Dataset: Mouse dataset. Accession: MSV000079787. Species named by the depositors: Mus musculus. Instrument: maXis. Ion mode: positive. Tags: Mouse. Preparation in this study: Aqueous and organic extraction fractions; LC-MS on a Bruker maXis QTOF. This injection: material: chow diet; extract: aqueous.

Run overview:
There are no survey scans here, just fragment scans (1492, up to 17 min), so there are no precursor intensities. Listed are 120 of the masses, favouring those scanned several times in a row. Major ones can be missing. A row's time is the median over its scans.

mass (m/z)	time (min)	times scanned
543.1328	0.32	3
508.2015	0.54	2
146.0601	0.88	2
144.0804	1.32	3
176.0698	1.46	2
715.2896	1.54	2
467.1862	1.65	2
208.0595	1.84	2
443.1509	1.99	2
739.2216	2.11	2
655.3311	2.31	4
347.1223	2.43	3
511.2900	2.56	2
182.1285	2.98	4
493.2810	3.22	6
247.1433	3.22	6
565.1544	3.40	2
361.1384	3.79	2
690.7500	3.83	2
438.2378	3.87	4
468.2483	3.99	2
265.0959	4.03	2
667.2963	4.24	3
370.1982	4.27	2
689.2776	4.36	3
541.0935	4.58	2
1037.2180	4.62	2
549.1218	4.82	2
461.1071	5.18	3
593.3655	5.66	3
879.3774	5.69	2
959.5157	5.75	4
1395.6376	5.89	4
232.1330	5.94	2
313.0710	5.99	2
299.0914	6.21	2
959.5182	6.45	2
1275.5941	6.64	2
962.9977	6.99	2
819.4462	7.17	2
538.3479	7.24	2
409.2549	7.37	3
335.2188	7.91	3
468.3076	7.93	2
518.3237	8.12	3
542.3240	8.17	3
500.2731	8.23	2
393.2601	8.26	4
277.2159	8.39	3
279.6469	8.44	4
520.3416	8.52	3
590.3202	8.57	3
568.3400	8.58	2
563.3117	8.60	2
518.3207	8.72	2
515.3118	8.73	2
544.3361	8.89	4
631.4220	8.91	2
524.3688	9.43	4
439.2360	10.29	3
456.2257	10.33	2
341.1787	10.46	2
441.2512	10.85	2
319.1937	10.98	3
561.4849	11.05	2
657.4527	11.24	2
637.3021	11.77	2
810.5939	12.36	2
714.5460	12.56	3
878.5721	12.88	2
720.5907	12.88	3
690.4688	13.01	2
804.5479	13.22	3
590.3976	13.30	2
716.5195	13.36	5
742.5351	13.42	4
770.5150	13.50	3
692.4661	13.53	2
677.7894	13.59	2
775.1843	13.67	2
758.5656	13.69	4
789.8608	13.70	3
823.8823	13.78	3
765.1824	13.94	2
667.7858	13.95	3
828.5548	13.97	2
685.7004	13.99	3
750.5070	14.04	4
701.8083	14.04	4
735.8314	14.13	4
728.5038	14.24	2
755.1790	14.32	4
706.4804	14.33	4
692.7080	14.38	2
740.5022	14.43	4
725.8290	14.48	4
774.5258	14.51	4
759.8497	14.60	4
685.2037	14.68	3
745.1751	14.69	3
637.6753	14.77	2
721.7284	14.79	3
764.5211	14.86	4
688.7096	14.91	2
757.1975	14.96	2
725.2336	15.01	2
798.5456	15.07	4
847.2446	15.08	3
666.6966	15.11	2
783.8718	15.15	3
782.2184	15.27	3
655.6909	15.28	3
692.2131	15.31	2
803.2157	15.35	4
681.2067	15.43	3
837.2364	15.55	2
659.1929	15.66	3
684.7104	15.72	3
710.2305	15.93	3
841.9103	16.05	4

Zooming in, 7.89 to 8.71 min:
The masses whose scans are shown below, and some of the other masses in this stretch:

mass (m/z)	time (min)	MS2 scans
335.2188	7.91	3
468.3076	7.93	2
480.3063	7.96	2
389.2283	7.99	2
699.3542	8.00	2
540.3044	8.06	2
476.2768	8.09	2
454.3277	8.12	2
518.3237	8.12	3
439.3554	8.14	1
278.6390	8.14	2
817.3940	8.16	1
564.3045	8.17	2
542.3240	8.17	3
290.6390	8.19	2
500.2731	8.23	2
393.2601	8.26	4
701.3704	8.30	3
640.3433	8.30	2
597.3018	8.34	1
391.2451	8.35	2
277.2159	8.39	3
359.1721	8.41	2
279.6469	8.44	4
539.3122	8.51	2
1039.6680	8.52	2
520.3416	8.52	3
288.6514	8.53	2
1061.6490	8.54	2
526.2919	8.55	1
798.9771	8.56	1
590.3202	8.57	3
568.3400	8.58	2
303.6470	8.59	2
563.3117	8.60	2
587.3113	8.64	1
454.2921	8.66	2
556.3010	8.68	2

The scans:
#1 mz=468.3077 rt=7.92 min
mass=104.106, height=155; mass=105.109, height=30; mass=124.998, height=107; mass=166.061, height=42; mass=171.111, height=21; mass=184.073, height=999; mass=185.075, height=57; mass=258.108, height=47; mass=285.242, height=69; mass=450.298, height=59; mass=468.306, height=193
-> Level 3: LPC 14:0 | C22H46NO7P | [M+H]+. The spectrum gives chain length, not branching or attachment site.
Peak assignments: 104.106: C5H14NO+; 124.998: C2H6O4P+; 166.061: C5H13NO3P+; 184.073: C5H15NO4P+; 258.108: C8H21NO6P+; 285.242: C17H33O3+; 450.298: C22H45NO6P+ loss of H2O; 468.306: precursor

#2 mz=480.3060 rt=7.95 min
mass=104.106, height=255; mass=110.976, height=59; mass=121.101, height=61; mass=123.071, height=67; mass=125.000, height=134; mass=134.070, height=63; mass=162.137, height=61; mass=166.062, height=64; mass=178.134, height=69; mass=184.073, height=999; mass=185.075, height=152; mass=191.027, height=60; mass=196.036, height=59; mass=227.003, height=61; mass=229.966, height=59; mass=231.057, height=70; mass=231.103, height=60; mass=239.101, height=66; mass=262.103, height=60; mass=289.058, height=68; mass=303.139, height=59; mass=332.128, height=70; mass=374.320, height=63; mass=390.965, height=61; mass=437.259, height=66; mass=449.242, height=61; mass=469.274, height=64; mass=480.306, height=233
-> [M+H]+ of LPC 15:1, C23H46NO7P (rule-based lipid annotation).
Peak assignments: 104.106: C5H14NO+; 121.101: C9H13+; 125.000: C2H6O4P+; 166.062: C5H13NO3P+; 184.073: C5H15NO4P+; 196.036: C5H11NO5P+; 262.103: C7H21NO7P+; 480.306: precursor

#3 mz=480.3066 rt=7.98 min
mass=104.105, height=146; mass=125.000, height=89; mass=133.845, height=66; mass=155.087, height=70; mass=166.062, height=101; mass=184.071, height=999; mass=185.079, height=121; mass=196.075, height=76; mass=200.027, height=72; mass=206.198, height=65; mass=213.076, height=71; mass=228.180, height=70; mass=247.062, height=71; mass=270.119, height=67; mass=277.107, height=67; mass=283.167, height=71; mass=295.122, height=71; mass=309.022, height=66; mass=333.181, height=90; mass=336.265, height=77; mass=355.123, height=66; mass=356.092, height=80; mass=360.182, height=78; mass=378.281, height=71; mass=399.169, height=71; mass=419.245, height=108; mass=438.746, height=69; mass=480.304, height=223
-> Level 3: LPC 15:1 | C23H46NO7P | [M+H]+.
Peak assignments: 125.000: C2H6O4P+; 166.062: C5H13NO3P+; 184.071: C5H15NO4P+; 185.079: C9H13O4+; 196.075: C13H10NO+; 283.167: C12H28O5P+; 333.181: C16H30O5P+; 336.265: C17H39NO3P+; 480.304: precursor

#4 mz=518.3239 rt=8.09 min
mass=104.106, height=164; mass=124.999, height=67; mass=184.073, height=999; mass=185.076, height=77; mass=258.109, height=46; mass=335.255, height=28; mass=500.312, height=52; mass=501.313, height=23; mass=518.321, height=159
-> LPC 18:3, C26H48NO7P, [M+H]+; lysophosphatidylcholine by its class-specific fragments.
Peak assignments: 104.106: C5H14NO+; 124.999: C2H6O4P+; 184.073: C5H15NO4P+; 258.109: C8H21NO6P+; 500.312: C26H47NO6P+ loss of H2O; 518.321: precursor

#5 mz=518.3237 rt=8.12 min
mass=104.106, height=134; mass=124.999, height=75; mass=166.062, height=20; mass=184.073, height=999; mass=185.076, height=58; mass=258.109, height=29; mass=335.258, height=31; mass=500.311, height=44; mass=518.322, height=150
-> lysophosphatidylcholine; LPC 18:3; C26H48NO7P; [M+H]+.
Peak assignments: 104.106: C5H14NO+; 124.999: C2H6O4P+; 184.073: C5H15NO4P+; 500.311: C26H47NO6P+ loss of H2O; 518.322: precursor

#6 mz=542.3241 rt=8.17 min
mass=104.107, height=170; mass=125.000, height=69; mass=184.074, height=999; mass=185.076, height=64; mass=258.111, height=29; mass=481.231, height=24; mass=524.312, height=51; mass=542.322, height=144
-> [M+H]+ of LPC 20:5, C28H48NO7P (rule-based lipid annotation).
Peak assignments: 104.107: C5H14NO+; 125.000: C2H6O4P+; 524.312: C28H47NO6P+ loss of H2O; 542.322: precursor

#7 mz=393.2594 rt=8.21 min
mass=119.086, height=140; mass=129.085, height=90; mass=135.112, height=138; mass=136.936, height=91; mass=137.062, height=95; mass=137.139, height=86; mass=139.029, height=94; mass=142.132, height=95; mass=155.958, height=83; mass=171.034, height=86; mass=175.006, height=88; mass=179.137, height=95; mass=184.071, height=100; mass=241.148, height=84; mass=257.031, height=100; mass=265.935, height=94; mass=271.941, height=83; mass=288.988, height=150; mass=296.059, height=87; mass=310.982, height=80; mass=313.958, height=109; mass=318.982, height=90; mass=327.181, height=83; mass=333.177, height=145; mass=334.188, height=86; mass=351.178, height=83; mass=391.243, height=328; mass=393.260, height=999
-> Fragments with one fitting formula: 135.112 C5H15N2O2+, 119.086 C9H11+.

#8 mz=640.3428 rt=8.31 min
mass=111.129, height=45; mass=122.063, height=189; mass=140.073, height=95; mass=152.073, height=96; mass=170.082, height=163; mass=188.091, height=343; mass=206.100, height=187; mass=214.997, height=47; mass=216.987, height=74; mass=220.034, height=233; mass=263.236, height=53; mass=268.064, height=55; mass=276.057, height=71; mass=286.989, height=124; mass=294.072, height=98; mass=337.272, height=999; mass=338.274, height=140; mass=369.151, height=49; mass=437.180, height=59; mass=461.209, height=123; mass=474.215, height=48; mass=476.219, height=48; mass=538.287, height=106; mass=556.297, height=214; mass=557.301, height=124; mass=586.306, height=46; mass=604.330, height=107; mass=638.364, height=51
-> C29H55NO12P+; most likely C29H54NO12P as [M+H]+. No structure assigned. Class: Glycerophospholipids.
Peak assignments: 170.082: C8H12NO3+; 188.091: C8H14NO4+; 206.100: C8H16NO5+; 263.236: C18H31O+; 294.072: C10H17NO7P+; 337.272: C21H37O3+
Chance of each structure for C29H54NO12P [M+H]+: CCCCCC=CCC=CCCCCCCCC(=O)OCC(O)COP(=O)(O)OCCNCC1(O)OCC(O)C(O)C1O (0.44); CCCCCC=CCC=CCCCCCCCC(=O)OC(CO)COP(=O)(O)OCCNCC1(O)OCC(O)C(O)C1O (0.27); Hexosyl LPE 18:2, CCCCCC=CCC=CCCCCCCCC(=O)OC(CO)COP(=O)(O)OCCNC1OC(CO)C(O)C(O)C1O (0.06); something else (0.23)

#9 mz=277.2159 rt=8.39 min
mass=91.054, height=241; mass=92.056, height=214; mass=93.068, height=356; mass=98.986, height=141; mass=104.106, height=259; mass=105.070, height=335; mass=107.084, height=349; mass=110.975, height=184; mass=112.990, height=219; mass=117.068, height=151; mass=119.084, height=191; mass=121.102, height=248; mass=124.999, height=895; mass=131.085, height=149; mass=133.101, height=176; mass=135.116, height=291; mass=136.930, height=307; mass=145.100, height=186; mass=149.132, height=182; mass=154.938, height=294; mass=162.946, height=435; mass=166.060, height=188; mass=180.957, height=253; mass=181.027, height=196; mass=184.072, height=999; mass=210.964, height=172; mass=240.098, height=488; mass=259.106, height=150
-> Fragments with one fitting formula: 149.132 C11H17+, 135.116 C10H15+, 133.101 C10H13+, 131.085 C10H11+, 121.102 C9H13+, 105.070 C8H9+, 91.054 C7H7+.

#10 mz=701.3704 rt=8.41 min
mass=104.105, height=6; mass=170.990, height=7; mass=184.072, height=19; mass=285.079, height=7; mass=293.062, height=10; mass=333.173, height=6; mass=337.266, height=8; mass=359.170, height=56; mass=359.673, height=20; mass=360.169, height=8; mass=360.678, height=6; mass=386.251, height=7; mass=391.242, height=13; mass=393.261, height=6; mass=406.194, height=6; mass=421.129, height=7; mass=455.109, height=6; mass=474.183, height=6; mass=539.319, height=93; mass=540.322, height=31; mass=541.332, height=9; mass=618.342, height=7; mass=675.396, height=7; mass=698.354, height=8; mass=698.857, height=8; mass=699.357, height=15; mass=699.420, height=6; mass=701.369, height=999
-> Ion formula probably C33H58NaO14+.
Peak assignments: 170.990: C4H4NaO6+; 285.079: C9H17O10+; 359.170: C17H27O8+; 391.242: C21H36NaO5+; 421.129: C15H26NaO12+; 701.369: precursor

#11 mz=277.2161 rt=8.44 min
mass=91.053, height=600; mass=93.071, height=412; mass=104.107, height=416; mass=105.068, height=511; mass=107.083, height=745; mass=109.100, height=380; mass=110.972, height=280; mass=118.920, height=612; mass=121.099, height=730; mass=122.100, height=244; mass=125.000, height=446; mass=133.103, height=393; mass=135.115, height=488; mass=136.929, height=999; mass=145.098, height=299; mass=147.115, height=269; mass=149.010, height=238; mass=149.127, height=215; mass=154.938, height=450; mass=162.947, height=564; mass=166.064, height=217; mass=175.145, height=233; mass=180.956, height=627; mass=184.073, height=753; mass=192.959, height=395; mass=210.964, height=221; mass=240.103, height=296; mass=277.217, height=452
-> Fragments with one fitting formula: 93.071 C7H9+.

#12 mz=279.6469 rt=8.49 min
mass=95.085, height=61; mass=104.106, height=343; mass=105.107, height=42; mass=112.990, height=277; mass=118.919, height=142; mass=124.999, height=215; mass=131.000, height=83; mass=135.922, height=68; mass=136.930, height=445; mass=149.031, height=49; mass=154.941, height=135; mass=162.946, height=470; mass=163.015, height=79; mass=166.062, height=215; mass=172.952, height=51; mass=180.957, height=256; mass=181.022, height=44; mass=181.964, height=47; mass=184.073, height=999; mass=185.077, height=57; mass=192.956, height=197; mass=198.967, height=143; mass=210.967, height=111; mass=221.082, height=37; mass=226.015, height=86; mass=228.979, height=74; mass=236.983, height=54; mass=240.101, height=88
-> Unassigned.

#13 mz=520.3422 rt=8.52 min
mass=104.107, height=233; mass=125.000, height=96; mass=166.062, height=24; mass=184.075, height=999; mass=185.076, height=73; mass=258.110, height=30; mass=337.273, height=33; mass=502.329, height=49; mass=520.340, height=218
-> [M+H]+ of LPC 18:2, C26H50NO7P; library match, given at the level the spectrum supports.
Peak assignments: 104.107: C5H14NO+; 125.000: C2H6O4P+; 166.062: C5H13NO3P+; 184.075: C12H10NO+; 502.329: C26H49NO6P+ loss of H2O; 520.340: precursor

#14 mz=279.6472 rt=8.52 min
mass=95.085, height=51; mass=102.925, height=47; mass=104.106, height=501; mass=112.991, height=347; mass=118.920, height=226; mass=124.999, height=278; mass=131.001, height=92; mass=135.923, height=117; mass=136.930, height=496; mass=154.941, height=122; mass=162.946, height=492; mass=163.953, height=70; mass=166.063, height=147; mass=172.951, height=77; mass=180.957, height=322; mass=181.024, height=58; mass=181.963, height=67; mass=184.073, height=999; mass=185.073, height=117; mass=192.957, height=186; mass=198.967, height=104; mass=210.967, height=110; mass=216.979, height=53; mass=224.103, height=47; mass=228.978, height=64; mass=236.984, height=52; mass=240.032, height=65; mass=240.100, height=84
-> Unassigned.

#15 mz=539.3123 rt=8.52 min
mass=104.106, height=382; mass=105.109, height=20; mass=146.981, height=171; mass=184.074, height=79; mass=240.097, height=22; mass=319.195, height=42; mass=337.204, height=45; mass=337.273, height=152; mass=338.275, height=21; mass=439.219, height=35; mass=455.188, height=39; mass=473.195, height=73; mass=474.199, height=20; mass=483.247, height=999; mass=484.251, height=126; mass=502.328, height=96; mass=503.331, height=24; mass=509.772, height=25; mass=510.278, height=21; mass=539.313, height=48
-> Neutral losses: C4H8 to 483.247. Fragments with one fitting formula: 104.106 C5H14NO+.

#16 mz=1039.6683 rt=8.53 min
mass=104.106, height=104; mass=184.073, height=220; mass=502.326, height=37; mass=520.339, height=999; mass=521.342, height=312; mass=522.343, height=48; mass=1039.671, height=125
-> Appears at about the same time as scan 13, and together they fit one molecule, C26H50NO7P, as [M+H]+ there and [2M+H]+ here. So this ion is probably C52H101N2O14P2+.

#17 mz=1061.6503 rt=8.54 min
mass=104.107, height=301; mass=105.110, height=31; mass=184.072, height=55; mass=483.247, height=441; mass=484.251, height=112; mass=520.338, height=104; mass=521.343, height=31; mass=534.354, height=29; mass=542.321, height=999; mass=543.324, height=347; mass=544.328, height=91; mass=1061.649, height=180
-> Ion formula probably C52H100N2NaO14P2+. Much of the strong signal is not assigned to this ion.

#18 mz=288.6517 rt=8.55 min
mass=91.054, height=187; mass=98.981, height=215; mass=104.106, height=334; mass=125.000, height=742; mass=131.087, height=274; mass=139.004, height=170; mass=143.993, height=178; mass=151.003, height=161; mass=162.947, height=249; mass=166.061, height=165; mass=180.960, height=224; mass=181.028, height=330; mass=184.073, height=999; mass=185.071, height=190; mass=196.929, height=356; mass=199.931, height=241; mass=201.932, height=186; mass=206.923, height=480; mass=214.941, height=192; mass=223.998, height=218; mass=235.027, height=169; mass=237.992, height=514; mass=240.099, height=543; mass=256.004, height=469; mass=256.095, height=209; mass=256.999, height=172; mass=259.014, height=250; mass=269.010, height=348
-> Not annotated.

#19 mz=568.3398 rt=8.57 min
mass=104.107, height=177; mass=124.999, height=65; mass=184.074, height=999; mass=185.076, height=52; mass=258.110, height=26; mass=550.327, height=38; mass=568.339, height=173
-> [M+H]+ of LPC 22:6, C30H50NO7P (rule-based lipid annotation).
Peak assignments: 104.107: C5H14NO+; 124.999: C2H6O4P+; 568.339: precursor

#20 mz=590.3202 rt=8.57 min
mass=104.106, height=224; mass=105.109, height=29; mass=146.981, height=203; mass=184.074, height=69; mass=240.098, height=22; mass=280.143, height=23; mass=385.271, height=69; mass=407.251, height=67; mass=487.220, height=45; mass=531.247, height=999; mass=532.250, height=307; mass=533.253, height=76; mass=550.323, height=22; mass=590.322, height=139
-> Appears at about the same time as scan 19, and together they fit one molecule, C30H50NO7P, as [M+H]+ there and [M+Na]+ here. A weak lead: LPC 22:6, C30H50NO7P, [M+Na]+.
Peak assignments: 104.106: C5H14NO+; 146.981: C2H5NaO4P+; 487.220: C25H37NaO6P+; 531.247: C27H41NaO7P+ loss of C3H9N

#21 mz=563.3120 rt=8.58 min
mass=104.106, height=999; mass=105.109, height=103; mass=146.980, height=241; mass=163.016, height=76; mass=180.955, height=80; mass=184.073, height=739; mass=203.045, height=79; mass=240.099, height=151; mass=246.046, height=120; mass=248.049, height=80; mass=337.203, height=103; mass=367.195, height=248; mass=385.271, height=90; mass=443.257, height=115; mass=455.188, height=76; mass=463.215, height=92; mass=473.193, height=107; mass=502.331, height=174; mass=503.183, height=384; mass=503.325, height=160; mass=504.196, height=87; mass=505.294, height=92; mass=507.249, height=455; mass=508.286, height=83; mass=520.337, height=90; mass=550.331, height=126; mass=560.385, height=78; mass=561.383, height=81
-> Neutral losses: C4H8 to 507.249. Fragments with one fitting formula: 104.106 C5H14NO+.

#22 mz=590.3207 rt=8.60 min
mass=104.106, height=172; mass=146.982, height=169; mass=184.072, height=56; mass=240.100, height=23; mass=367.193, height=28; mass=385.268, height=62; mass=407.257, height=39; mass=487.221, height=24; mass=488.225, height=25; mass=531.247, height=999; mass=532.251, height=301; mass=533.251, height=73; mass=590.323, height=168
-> Comes out with scan 19, and the two masses fit one molecule, C30H50NO7P, as [M+H]+ there and [M+Na]+ here. A weak lead: LPC 22:6, C30H50NO7P, [M+Na]+.
Peak assignments: 104.106: C5H14NO+; 146.982: C2H5NaO4P+; 531.247: C27H41NaO7P+ loss of C3H9N; 590.323: precursor

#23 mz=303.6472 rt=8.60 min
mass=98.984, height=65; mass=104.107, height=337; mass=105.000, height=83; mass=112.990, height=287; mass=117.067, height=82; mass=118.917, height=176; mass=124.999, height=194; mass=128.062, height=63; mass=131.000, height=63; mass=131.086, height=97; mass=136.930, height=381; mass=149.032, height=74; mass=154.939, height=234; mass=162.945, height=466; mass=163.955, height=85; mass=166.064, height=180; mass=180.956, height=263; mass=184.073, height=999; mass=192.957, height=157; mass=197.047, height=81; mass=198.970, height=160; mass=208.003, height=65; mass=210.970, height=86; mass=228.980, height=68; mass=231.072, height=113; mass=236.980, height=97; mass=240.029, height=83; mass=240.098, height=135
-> No annotation.

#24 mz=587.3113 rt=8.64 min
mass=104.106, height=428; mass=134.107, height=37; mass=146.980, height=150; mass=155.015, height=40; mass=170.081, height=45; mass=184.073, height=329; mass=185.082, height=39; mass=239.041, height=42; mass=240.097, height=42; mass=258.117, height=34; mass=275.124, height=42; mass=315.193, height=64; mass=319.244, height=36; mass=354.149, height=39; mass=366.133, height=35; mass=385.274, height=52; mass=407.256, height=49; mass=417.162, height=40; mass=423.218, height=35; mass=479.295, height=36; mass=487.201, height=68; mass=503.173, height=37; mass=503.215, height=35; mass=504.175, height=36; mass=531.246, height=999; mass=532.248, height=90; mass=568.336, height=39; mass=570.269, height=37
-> Neutral losses: C4H8 to 531.246. Fragments with one fitting formula: 104.106 C5H14NO+.

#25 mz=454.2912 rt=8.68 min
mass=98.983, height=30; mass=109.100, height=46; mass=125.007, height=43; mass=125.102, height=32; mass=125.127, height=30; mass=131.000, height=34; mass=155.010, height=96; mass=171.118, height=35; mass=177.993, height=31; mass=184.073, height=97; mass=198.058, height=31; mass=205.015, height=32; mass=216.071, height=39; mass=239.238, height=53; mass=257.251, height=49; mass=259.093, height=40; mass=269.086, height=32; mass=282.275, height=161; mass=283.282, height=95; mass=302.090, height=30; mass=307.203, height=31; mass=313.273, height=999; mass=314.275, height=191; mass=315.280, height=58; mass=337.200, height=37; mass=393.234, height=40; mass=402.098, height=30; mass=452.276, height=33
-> The ion is C21H45NO7P+.
Peak assignments: 109.100: C8H13+; 155.010: C3H8O5P+; 184.073: C5H15NO4P+; 259.093: C8H20O7P+; 313.273: C19H37O3+

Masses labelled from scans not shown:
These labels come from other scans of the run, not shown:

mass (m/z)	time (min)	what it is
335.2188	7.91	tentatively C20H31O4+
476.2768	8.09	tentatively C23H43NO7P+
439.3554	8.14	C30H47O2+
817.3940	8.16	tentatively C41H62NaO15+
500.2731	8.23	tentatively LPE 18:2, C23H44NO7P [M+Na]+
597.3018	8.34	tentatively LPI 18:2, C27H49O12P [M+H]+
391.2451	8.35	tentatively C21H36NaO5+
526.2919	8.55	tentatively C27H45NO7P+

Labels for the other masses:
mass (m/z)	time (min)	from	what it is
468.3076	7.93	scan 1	LPC 14:0, C22H46NO7P [M+H]+
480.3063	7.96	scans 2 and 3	LPC 15:1, C23H46NO7P [M+H]+
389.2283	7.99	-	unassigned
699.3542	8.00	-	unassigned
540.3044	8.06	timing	probably [M+Na]+ of the molecule that gives 518.3237 (LPC 18:3)
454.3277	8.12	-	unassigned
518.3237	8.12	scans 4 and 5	LPC 18:3, C26H48NO7P [M+H]+
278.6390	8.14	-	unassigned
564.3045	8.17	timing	probably [M+Na]+ of the molecule that gives 542.3240 (LPC 20:5)
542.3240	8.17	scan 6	LPC 20:5, C28H48NO7P [M+H]+
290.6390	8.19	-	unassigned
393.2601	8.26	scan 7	unassigned
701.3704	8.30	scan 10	tentatively C33H58NaO14+
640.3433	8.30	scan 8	probably C29H54NO12P [M+H]+
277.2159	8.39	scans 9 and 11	unassigned
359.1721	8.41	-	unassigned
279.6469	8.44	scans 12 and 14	unassigned
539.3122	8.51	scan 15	unassigned
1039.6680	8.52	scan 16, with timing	probably [2M+H]+ of the molecule that gives 520.3416 (putatively LPC 18:2)
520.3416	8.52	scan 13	putatively LPC 18:2, C26H50NO7P [M+H]+
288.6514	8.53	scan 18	unassigned
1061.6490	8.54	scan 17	tentatively C52H100N2NaO14P2+ (the spectrum may be mixed)
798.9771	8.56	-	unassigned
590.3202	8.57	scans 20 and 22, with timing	probably [M+Na]+ of the molecule that gives 568.3400 (LPC 22:6)
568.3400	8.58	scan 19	LPC 22:6, C30H50NO7P [M+H]+
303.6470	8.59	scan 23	unassigned
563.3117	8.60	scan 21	unassigned
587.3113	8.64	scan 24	unassigned
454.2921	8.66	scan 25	C21H45NO7P+
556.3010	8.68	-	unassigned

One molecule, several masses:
- At 8.12 min, 2 masses probably come from one molecule, LPC 18:3 (C26H48NO7P): 518.3237 [M+H]+ and 540.3044 [M+Na]+.
- At 8.17 min, 2 masses probably come from one molecule, LPC 20:5 (C28H48NO7P): 542.3240 [M+H]+ and 564.3045 [M+Na]+.
- At 8.52 min, 2 masses probably come from one molecule, putatively LPC 18:2 (C26H50NO7P): 520.3416 [M+H]+ and 1039.6680 [2M+H]+.
- At 8.58 min, 2 masses probably come from one molecule, LPC 22:6 (C30H50NO7P): 568.3400 [M+H]+ and 590.3202 [M+Na]+.